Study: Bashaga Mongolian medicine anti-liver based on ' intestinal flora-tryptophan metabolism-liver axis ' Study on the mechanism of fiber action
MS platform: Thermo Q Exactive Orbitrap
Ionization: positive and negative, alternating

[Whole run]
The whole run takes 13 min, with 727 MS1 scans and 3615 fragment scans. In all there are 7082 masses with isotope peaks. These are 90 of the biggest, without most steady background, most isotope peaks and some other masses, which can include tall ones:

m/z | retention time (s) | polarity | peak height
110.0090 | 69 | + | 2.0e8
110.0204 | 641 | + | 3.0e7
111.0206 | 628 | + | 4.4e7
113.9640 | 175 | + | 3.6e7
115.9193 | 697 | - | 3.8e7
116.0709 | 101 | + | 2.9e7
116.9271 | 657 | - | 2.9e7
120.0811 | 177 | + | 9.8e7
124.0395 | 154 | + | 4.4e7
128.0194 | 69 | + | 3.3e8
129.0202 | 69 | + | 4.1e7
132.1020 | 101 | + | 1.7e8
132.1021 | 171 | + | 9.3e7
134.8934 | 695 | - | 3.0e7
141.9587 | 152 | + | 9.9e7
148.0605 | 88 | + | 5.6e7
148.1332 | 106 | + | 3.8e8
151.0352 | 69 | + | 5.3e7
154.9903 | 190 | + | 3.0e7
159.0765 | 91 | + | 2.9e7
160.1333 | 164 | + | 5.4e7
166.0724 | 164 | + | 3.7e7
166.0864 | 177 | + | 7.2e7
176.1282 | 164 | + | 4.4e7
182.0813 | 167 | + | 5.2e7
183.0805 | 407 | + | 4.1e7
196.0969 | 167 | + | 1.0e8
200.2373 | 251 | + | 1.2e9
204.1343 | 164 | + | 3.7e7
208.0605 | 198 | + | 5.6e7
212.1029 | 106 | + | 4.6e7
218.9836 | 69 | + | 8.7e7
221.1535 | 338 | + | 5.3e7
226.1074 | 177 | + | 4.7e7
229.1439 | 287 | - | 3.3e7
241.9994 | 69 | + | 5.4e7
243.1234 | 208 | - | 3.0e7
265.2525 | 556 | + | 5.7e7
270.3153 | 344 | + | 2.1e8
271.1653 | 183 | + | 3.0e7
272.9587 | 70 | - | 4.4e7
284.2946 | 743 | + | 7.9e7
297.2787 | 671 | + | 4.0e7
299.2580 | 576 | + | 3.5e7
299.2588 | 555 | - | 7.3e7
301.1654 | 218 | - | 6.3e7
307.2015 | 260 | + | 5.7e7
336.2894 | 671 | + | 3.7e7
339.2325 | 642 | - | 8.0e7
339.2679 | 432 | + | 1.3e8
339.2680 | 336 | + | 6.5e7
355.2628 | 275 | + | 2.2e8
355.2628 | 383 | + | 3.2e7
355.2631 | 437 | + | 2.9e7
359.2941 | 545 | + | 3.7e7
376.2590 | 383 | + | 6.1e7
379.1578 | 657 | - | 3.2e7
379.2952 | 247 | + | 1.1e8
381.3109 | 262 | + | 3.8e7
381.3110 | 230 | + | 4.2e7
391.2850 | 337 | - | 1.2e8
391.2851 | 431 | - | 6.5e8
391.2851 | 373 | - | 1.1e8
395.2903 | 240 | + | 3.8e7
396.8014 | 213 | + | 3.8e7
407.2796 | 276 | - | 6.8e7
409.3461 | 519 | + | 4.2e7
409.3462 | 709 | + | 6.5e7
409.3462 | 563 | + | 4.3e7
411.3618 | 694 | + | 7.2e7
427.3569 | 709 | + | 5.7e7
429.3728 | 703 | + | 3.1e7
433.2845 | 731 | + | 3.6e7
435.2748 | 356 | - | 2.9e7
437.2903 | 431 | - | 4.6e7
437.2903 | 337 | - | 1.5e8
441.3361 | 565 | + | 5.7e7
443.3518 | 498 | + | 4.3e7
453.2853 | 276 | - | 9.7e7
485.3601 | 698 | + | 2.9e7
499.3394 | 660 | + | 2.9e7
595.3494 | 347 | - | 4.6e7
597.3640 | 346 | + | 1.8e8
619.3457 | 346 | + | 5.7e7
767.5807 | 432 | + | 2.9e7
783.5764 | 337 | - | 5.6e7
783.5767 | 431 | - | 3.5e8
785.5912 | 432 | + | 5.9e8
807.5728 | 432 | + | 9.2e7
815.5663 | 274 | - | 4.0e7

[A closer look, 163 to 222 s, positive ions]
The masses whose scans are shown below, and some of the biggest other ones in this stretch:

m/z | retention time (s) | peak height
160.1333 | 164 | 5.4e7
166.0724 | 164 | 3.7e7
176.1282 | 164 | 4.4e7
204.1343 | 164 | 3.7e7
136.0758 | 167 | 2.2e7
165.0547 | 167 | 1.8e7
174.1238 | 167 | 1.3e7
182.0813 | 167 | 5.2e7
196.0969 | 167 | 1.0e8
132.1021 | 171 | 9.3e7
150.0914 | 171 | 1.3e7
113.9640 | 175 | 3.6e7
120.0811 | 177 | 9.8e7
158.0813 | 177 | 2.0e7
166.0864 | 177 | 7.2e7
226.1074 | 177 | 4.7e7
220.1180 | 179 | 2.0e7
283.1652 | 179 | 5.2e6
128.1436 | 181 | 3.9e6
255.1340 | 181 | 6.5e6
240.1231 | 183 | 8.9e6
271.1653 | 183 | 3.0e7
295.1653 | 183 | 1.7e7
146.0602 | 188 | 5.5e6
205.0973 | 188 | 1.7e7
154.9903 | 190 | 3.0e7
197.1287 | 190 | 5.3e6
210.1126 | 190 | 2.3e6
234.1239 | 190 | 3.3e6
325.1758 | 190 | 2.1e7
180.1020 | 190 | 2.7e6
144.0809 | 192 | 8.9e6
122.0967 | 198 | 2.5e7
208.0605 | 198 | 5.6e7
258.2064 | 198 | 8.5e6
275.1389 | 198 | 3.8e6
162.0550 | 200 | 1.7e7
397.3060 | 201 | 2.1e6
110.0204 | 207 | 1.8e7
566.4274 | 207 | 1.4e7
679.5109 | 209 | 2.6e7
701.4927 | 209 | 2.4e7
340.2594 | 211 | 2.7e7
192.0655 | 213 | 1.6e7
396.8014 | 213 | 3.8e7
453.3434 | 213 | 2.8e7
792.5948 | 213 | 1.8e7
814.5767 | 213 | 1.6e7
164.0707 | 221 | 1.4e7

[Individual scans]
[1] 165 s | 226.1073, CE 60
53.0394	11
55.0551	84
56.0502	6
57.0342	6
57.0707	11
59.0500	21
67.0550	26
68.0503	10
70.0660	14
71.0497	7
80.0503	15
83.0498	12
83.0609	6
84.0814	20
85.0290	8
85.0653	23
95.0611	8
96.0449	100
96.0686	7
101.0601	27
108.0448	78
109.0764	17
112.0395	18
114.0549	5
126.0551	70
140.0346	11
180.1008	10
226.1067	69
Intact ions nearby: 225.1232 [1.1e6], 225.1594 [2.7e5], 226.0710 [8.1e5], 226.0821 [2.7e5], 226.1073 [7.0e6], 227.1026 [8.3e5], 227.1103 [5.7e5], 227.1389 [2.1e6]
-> Precursor loses C6H10O4 to 80.0503. Small ions: 140.0346 C6H6NO3+, 126.0551 C6H8NO2+, 112.0395 C5H6NO2+, 109.0764 C6H9N2+, 108.0448 C6H6NO+, 101.0601 C5H9O2+, 96.0449 C5H6NO+, 95.0611 C5H7N2+, 85.0653 C5H9O+, 85.0290 C4H5O2+, 84.0814 C5H10N+, 83.0609 C4H7N2+, 83.0498 C5H7O+, 80.0503 C5H6N+, 71.0497 C4H7O+, 68.0503 C4H6N+, 67.0550 C5H7+, 57.0342 C3H5O+, 56.0502 C3H6N+. Formula: undetermined. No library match.

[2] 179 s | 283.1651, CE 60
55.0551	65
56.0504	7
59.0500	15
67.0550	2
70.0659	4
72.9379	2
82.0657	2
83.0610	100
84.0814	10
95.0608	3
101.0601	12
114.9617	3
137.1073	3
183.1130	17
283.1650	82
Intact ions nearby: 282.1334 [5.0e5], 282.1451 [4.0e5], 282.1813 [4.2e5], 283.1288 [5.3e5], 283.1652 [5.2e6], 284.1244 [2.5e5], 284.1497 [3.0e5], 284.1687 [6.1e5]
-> Ion formula C14H23N2O4+; adduct and structure open. Another ion of the same compound would help confirm this.
Annotated peaks: 55.0551 C4H7+; 56.0504 C3H6N+; 59.0500 C3H7O+; 83.0610 C4H7N2+; 84.0814 C5H10N+; 101.0601 C5H9O2+; 183.1130 C9H15N2O2+; 283.1650 precursor

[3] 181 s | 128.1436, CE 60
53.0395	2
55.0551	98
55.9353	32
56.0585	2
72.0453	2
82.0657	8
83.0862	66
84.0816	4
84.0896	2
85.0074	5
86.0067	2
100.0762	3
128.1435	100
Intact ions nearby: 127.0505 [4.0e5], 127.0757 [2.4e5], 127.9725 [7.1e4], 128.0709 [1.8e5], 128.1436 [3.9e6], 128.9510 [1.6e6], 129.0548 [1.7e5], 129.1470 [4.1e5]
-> Ion formula C8H18N+; adduct and structure open. Likely class: Organonitrogen compounds.
Annotated peaks: 55.0551 C4H7+ loss of C4H11N; 83.0862 C6H11+ loss of C2H7N; 84.0816 C5H10N+ loss of C3H8; 128.1435 precursor

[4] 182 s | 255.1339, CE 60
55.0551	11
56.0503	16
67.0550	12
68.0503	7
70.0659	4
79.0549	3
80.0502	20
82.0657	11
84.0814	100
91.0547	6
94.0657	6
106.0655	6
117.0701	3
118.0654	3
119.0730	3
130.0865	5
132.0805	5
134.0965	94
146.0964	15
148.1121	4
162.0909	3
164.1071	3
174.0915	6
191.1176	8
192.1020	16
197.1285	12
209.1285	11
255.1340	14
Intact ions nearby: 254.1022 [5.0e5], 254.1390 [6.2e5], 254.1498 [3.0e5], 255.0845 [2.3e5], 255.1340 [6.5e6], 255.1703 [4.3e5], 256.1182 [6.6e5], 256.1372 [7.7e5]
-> C12H19N2O4+; most likely C12H18N2O4 as [M+H]+. No structure assigned.
Chance of each structure for C12H18N2O4 [M+H]+: 0.17 NC(CCCCn1cccc1C(=O)CO)C(=O)O (in silico); 0.83 other
Annotated peaks: 55.0551 C4H7+; 56.0503 C3H6N+; 67.0550 C5H7+; 68.0503 C4H6N+; 80.0502 C5H6N+; 82.0657 C5H8N+; 84.0814 C5H10N+; 91.0547 C7H7+; 94.0657 C6H8N+; 106.0655 C7H8N+; 130.0865 C6H12NO2+; 132.0805 C9H10N+; 134.0965 C9H12N+; 146.0964 C10H12N+; 148.1121 C10H14N+; 174.0915 C11H12NO+; 192.1020 C11H14NO2+ loss of CH5NO2; 197.1285 C10H17N2O2+ loss of C2H2O2; 209.1285 C11H17N2O2+ loss of CH2O2; 255.1340 precursor

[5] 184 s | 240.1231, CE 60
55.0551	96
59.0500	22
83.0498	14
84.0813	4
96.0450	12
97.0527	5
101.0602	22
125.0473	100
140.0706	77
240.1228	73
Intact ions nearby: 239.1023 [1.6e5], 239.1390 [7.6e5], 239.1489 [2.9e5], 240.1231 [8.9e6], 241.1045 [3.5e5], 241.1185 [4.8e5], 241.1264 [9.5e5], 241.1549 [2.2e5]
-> Ion formula C12H18NO4+; adduct and structure open.
Chance of each structure for C12H17NO4 [M+H]+: 0.11 CCc1c(O)c(=O)ccn1CCCCC(=O)O (in silico); 0.89 other
Annotated peaks: 55.0551 C4H7+; 59.0500 C3H7O+; 83.0498 C5H7O+; 96.0450 C5H6NO+; 101.0602 C5H9O2+; 125.0473 C6H7NO2+•; 140.0706 C7H10NO2+; 240.1228 precursor

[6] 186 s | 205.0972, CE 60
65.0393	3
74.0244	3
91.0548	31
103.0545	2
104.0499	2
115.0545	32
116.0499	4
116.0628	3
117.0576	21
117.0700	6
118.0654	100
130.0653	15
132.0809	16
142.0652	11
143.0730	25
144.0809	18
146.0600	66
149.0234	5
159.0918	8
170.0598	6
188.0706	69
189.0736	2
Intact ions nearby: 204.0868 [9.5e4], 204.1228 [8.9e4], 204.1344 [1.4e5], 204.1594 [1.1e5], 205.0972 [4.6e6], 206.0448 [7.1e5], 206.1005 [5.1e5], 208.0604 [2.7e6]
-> Tryptophan, C11H12N2O2, [M+H]+, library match (level 2). SMILES NC(Cc1c[nH]c2ccccc12)C(=O)O. (Indoles and derivatives).
Annotated peaks: 91.0548 C7H7+; 115.0545 C9H7+ loss of C2H6N2O2; 117.0576 C8H7N+•; 117.0700 C9H9+ loss of C2H4N2O2; 118.0654 C8H8N+ loss of C3H5NO2; 130.0653 C9H8N+ indolylmethyl (quinolinium); 132.0809 C9H10N+ loss of C2H3NO2; 142.0652 C10H8N+ loss of CH5NO2; 143.0730 C10H9N+•; 144.0809 C10H10N+ loss of CH3NO2; 146.0600 C9H8NO+ loss of C2H5NO; 159.0918 C10H11N2+ tryptophan immonium; 170.0598 C11H8NO+ loss of H2O + NH3; 188.0706 C11H10NO2+ loss of NH3

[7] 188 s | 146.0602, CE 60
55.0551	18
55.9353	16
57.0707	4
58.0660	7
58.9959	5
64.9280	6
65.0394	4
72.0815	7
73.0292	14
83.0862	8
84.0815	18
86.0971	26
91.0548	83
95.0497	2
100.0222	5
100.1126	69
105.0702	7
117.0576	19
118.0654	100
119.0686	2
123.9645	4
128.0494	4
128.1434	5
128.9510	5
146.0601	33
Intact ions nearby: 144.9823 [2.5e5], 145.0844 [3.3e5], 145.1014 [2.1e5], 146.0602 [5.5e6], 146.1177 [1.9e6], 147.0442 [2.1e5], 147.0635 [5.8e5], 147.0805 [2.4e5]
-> Ion formula C9H8NO+; adduct and structure open. May be an in-source fragment.
Annotated peaks: 65.0394 C5H5+ loss of C4H3NO; 91.0548 C7H7+ loss of C2HNO; 117.0576 C8H7N+•; 118.0654 C8H8N+ loss of CO; 146.0601 precursor

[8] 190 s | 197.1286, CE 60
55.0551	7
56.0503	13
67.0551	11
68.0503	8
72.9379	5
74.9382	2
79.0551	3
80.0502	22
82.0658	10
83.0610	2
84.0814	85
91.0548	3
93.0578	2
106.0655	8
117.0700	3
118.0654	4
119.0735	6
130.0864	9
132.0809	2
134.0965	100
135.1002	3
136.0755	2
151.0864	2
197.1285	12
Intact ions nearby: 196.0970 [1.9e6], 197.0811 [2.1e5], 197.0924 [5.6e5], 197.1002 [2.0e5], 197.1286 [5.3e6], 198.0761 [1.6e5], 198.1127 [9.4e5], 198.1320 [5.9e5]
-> C10H17N2O2+; most likely C10H16N2O2 as [M+H]+. No structure assigned. Likely class: Carboxylic acids and derivatives.
Chance of each structure for C10H16N2O2 [M+H]+: 0.36 alpha-Amino-1H-pyrrole-1-hexanoic acid, NC(CCCCn1cccc1)C(=O)O; 0.08 C=CC#CNCCCCC(N)C(=O)O (in silico); 0.56 other
Annotated peaks: 55.0551 C4H7+; 56.0503 C3H6N+; 67.0551 C5H7+; 68.0503 C4H6N+; 80.0502 C5H6N+; 82.0658 C5H8N+; 84.0814 C5H10N+; 106.0655 C7H8N+ loss of C3H9NO2; 130.0864 C6H12NO2+ loss of C4H5N; 134.0965 C9H12N+ loss of CH5NO2; 197.1285 precursor

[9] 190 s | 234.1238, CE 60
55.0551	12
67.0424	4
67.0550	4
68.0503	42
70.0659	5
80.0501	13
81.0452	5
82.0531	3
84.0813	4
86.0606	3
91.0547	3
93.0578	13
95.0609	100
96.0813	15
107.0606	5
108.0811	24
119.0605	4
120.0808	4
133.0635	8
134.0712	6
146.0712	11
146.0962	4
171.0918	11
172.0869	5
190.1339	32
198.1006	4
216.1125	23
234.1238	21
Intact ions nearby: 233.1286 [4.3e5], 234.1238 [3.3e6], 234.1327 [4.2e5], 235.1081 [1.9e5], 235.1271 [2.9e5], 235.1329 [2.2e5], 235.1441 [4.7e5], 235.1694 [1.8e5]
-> C12H16N3O2+; most likely C12H15N3O2 as [M+H]+. No structure assigned.
Annotated peaks: 55.0551 C4H7+; 68.0503 C4H6N+; 70.0659 C4H8N+; 80.0501 C5H6N+; 81.0452 C4H5N2+; 93.0578 C6H7N+•; 95.0609 C5H7N2+; 96.0813 C6H10N+; 107.0606 C6H7N2+; 108.0811 C7H10N+; 119.0605 C7H7N2+; 134.0712 C7H8N3+; 146.0712 C8H8N3+ loss of C4H8O2; 146.0962 C10H12N+ loss of C2H4N2O2; 171.0918 C11H11N2+ loss of CH5NO2; 172.0869 C10H10N3+ loss of C2H6O2; 190.1339 C11H16N3+ loss of CO2; 234.1238 precursor

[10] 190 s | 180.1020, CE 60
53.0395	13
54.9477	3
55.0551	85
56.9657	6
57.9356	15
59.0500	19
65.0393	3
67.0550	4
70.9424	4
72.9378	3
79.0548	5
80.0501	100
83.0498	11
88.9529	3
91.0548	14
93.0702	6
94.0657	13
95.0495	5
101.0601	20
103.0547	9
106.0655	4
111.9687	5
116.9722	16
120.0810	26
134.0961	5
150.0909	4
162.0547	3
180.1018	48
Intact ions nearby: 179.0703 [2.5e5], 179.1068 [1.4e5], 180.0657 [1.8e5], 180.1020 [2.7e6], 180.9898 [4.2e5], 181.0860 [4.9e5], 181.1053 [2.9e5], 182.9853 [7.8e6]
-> Ion formula C10H14NO2+; adduct and structure open.
Annotated peaks: 53.0395 C4H5+; 55.0551 C4H7+; 59.0500 C3H7O+; 67.0550 C5H7+; 79.0548 C6H7+; 80.0501 C5H6N+; 83.0498 C5H7O+ loss of C5H7NO; 91.0548 C7H7+ loss of C3H7NO2; 93.0702 C7H9+ loss of C3H5NO2; 94.0657 C6H8N+ loss of C4H6O2; 95.0495 C6H7O+ loss of C4H7NO; 101.0601 C5H9O2+ loss of C5H5N; 103.0547 C8H7+ loss of C2H7NO2; 106.0655 C7H8N+ loss of C3H6O2; 120.0810 C8H10N+ loss of C2H4O2; 134.0961 C9H12N+ loss of CH2O2; 180.1018 precursor

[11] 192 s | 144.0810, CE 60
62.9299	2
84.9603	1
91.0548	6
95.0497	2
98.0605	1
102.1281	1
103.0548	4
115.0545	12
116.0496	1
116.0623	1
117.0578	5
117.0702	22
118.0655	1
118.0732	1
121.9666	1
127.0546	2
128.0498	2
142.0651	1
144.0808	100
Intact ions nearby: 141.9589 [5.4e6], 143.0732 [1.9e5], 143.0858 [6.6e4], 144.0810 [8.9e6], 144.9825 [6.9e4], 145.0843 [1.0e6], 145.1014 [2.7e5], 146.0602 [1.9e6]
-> Ion formula C10H10N+; adduct and structure open. Likely class: Indoles and derivatives.
Annotated peaks: 91.0548 C7H7+ loss of C3H3N; 103.0548 C8H7+ loss of C2H3N; 115.0545 C9H7+ loss of CH3N; 117.0578 C8H7N+•; 117.0702 C9H9+ loss of HCN; 127.0546 C10H7+ loss of NH3; 128.0498 C9H6N+ loss of CH4; 144.0808 precursor

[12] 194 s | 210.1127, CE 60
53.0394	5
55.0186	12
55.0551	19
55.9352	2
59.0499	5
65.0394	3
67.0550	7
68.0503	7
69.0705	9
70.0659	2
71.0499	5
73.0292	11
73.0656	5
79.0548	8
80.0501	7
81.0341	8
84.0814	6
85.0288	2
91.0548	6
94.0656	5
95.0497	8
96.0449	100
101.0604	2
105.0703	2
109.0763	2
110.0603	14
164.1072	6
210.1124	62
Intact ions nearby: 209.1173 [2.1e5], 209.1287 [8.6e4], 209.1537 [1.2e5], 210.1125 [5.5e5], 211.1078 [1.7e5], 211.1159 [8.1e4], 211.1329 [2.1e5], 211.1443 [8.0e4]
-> Ion formula probably C11H16NO3+.
Annotated peaks: 53.0394 C4H5+; 55.0186 C3H3O+; 55.0551 C4H7+; 59.0499 C3H7O+; 67.0550 C5H7+; 68.0503 C4H6N+; 69.0705 C5H9+; 71.0499 C4H7O+; 73.0292 C3H5O2+; 73.0656 C4H9O+; 79.0548 C6H7+; 80.0501 C5H6N+; 81.0341 C5H5O+; 84.0814 C5H10N+; 91.0548 C7H7+; 94.0656 C6H8N+; 95.0497 C6H7O+; 96.0449 C5H6NO+; 110.0603 C6H8NO+; 164.1072 C10H14NO+ loss of CH2O2; 210.1124 precursor

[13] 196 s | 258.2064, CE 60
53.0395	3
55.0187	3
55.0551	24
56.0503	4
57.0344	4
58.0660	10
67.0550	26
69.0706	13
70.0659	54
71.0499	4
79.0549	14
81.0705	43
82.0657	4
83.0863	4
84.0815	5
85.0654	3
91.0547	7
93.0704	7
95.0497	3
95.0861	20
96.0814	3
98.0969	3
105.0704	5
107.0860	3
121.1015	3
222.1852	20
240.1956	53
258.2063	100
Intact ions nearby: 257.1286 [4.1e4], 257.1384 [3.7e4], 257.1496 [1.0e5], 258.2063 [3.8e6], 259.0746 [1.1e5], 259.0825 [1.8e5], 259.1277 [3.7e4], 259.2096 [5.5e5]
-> C14H28NO3+; most likely C14H27NO3 as [M+H]+. No structure assigned.
Chance of each structure for C14H27NO3 [M+H]+: 0.46 CC1NC(CCCCCCCC(=O)O)CCC1O; 0.54 other
Annotated peaks: 53.0395 C4H5+; 55.0187 C3H3O+; 55.0551 C4H7+; 56.0503 C3H6N+; 57.0344 C3H5O+; 58.0660 C3H8N+; 67.0550 C5H7+; 69.0706 C5H9+; 70.0659 C4H8N+; 71.0499 C4H7O+; 79.0549 C6H7+; 81.0705 C6H9+; 82.0657 C5H8N+; 83.0863 C6H11+; 84.0815 C5H10N+; 85.0654 C5H9O+; 91.0547 C7H7+; 93.0704 C7H9+; 95.0497 C6H7O+; 95.0861 C7H11+; 96.0814 C6H10N+; 98.0969 C6H12N+; 105.0704 C8H9+; 107.0860 C8H11+; 121.1015 C9H13+; 222.1852 C14H24NO+ loss of 2 H2O; 258.2063 precursor

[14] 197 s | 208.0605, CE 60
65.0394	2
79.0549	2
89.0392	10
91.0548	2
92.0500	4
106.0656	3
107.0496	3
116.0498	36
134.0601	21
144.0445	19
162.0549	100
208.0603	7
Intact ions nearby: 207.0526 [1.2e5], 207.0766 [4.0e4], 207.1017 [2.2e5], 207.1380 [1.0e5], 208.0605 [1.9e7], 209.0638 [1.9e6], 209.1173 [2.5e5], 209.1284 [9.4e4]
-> C10H10NO4+; most likely C10H9NO4 as [M+H]+. No structure assigned. Likely class: Indoles and derivatives.
Chance of each structure for C10H9NO4 [M+H]+: 0.14 2-(7-hydroxy-2-oxo-1,3-dihydroindol-3-yl)acetic acid, O=C(O)CC1C(=O)Nc2c(O)cccc21; 0.05 2-(6-hydroxy-2-oxo-1,3-dihydroindol-3-yl)acetic acid, O=C(O)CC1C(=O)Nc2cc(O)ccc21; 0.03 2-(5-hydroxy-2-oxo-1,3-dihydroindol-3-yl)acetic acid, O=C(O)CC1C(=O)Nc2ccc(O)cc21 (in silico); 0.78 other
Annotated peaks: 89.0392 C7H5+; 92.0500 C6H6N+; 116.0498 C8H6N+ loss of C2H4O4; 134.0601 C8H8NO+ loss of C2H2O3; 144.0445 C9H6NO+ loss of CH2O2 + H2O; 162.0549 C9H8NO2+ loss of CH2O2; 208.0603 precursor

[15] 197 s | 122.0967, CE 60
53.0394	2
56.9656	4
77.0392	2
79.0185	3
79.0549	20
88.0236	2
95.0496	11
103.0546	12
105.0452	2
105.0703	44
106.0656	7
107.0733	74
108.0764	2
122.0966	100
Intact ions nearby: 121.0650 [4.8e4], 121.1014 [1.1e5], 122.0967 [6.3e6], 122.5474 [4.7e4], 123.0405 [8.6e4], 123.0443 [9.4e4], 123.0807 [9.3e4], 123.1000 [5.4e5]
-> C8H12N+; most likely C8H11N as [M+H]+. No structure assigned. Likely class: Benzene and substituted derivatives.
Chance of each structure for C8H11N [M+H]+: 0.29 2,5-Xylidine, Cc1ccc(C)c(N)c1; 0.11 2,3-Xylidine, Cc1cccc(N)c1C; 0.08 2,6-Xylidine, Cc1cccc(C)c1N; 0.06 3,5-Xylidine, Cc1cc(C)cc(N)c1; 0.05 2,4-Dimethylaniline, Cc1ccc(N)c(C)c1; 0.41 other
Annotated peaks: 79.0549 C6H7+ loss of C2H5N; 105.0703 C8H9+ loss of NH3; 106.0656 C7H8N+ loss of CH4; 107.0733 C7H9N+•; 122.0966 precursor

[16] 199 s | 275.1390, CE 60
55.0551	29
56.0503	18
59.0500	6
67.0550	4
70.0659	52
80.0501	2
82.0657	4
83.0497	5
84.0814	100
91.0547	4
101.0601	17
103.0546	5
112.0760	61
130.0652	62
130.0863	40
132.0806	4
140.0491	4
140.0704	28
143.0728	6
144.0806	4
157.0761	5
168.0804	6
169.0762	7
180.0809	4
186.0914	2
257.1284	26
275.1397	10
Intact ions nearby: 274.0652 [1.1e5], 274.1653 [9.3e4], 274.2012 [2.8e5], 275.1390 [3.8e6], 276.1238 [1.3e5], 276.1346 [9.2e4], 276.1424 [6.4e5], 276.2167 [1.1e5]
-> C15H19N2O3+; most likely C15H18N2O3 as [M+H]+. No structure assigned. Likely class: Indoles and derivatives.
Chance of each structure for C15H18N2O3 [M+H]+: 0.22 O=C(O)CCCCNCC(=O)c1c[nH]c2ccccc12 (in silico); 0.78 other
Annotated peaks: 55.0551 C4H7+; 56.0503 C3H6N+; 59.0500 C3H7O+; 67.0550 C5H7+; 70.0659 C4H8N+; 83.0497 C5H7O+; 84.0814 C5H10N+; 91.0547 C7H7+; 101.0601 C5H9O2+; 103.0546 C8H7+; 112.0760 C6H10NO+; 130.0652 C9H8N+; 130.0863 C6H12NO2+; 132.0806 C9H10N+; 140.0704 C7H10NO2+; 157.0761 C10H9N2+; 169.0762 C11H9N2+; 180.0809 C13H10N+; 275.1397 precursor

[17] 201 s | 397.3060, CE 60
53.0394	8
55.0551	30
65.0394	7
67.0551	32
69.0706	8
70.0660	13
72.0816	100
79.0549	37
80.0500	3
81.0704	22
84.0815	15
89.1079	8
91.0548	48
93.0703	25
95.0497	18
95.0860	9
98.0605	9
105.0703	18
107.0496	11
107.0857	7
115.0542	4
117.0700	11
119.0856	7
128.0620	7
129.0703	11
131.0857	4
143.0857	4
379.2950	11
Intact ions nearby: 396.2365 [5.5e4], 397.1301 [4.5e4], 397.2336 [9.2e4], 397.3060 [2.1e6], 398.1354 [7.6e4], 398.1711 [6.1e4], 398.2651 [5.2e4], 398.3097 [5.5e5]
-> C22H41N2O4+; most likely C22H40N2O4 as [M+H]+. No structure assigned.
Annotated peaks: 53.0394 C4H5+; 55.0551 C4H7+; 65.0394 C5H5+; 67.0551 C5H7+; 69.0706 C5H9+; 70.0660 C4H8N+; 72.0816 C4H10N+; 79.0549 C6H7+; 81.0704 C6H9+; 84.0815 C5H10N+; 89.1079 C4H13N2+; 91.0548 C7H7+; 93.0703 C7H9+; 95.0497 C6H7O+; 95.0860 C7H11+; 98.0605 C5H8NO+; 105.0703 C8H9+; 107.0496 C7H7O+; 107.0857 C8H11+; 115.0542 C9H7+; 117.0700 C9H9+; 119.0856 C9H11+; 129.0703 C10H9+

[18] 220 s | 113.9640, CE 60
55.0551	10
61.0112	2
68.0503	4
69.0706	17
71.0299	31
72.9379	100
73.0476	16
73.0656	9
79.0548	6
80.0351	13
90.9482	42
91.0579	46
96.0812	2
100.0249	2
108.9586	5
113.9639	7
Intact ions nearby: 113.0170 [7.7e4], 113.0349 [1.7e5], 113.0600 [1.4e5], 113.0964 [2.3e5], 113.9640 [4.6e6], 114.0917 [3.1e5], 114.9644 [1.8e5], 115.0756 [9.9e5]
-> Reads as iron adduct ion (FeC2H4NO+).

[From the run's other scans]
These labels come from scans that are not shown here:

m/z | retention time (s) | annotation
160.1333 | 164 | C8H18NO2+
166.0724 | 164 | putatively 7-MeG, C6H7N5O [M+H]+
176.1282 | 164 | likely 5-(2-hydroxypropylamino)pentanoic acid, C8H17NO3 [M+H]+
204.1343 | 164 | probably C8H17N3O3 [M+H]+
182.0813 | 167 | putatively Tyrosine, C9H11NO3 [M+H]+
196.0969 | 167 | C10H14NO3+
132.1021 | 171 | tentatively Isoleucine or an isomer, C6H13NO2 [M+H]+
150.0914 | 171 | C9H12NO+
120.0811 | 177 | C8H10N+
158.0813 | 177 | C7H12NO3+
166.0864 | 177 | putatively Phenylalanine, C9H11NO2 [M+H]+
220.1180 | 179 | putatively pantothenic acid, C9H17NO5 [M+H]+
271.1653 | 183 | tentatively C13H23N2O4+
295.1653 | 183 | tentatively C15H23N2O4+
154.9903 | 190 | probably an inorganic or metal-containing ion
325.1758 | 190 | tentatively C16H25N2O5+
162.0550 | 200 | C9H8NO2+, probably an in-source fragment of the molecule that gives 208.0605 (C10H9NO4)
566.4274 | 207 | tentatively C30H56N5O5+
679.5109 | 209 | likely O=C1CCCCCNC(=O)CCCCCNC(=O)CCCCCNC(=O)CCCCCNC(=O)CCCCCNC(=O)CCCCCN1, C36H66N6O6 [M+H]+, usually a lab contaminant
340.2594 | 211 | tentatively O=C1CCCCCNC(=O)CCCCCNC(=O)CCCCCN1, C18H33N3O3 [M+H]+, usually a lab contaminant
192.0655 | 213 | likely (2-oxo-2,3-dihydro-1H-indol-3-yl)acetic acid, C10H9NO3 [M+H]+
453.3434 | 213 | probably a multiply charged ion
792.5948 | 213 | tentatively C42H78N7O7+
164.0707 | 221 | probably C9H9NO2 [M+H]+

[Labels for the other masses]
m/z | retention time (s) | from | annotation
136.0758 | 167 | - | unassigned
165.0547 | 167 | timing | probably [M+H-NH3]+ of the molecule that gives 182.0813 (putatively Tyrosine)
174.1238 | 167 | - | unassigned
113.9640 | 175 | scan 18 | probably an iron adduct ion
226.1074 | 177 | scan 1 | unassigned
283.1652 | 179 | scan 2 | probably C14H23N2O4+
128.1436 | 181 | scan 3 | C8H18N+
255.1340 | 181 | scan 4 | probably C12H18N2O4 [M+H]+
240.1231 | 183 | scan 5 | C12H18NO4+
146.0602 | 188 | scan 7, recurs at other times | C9H8NO+ (perhaps background, or a peak's tail)
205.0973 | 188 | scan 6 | putatively Tryptophan, C11H12N2O2 [M+H]+
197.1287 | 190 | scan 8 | probably C10H16N2O2 [M+H]+
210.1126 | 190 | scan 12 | tentatively C11H16NO3+
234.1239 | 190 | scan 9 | probably C12H15N3O2 [M+H]+
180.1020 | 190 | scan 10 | C10H14NO2+
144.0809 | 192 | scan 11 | C10H10N+
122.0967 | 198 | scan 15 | probably C8H11N [M+H]+
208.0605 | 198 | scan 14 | probably C10H9NO4 [M+H]+
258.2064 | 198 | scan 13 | probably C14H27NO3 [M+H]+
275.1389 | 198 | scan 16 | probably C15H18N2O3 [M+H]+
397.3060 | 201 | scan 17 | probably C22H40N2O4 [M+H]+
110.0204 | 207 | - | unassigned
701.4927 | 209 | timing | probably [M+Na]+ of the molecule that gives 679.5109 (C36H66N6O6), usually a lab contaminant
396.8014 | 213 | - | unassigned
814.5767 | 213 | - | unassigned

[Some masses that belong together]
- At 167 s, 2 masses probably come from one molecule, putatively Tyrosine (C9H11NO3): 182.0813 [M+H]+ and 165.0547 [M+H-NH3]+.
- At 198 s, 2 masses probably come from one molecule, C10H9NO4: 208.0605 [M+H]+ and 162.0550 fragment.
- At 209 s, 2 masses probably come from one molecule, likely O=C1CCCCCNC(=O)CCCCCNC(=O)CCCCCNC(=O)CCCCCNC(=O)CCCCCNC(=O)CCCCCN1 (C36H66N6O6), usually a lab contaminant: 679.5109 [M+H]+ and 701.4927 [M+Na]+.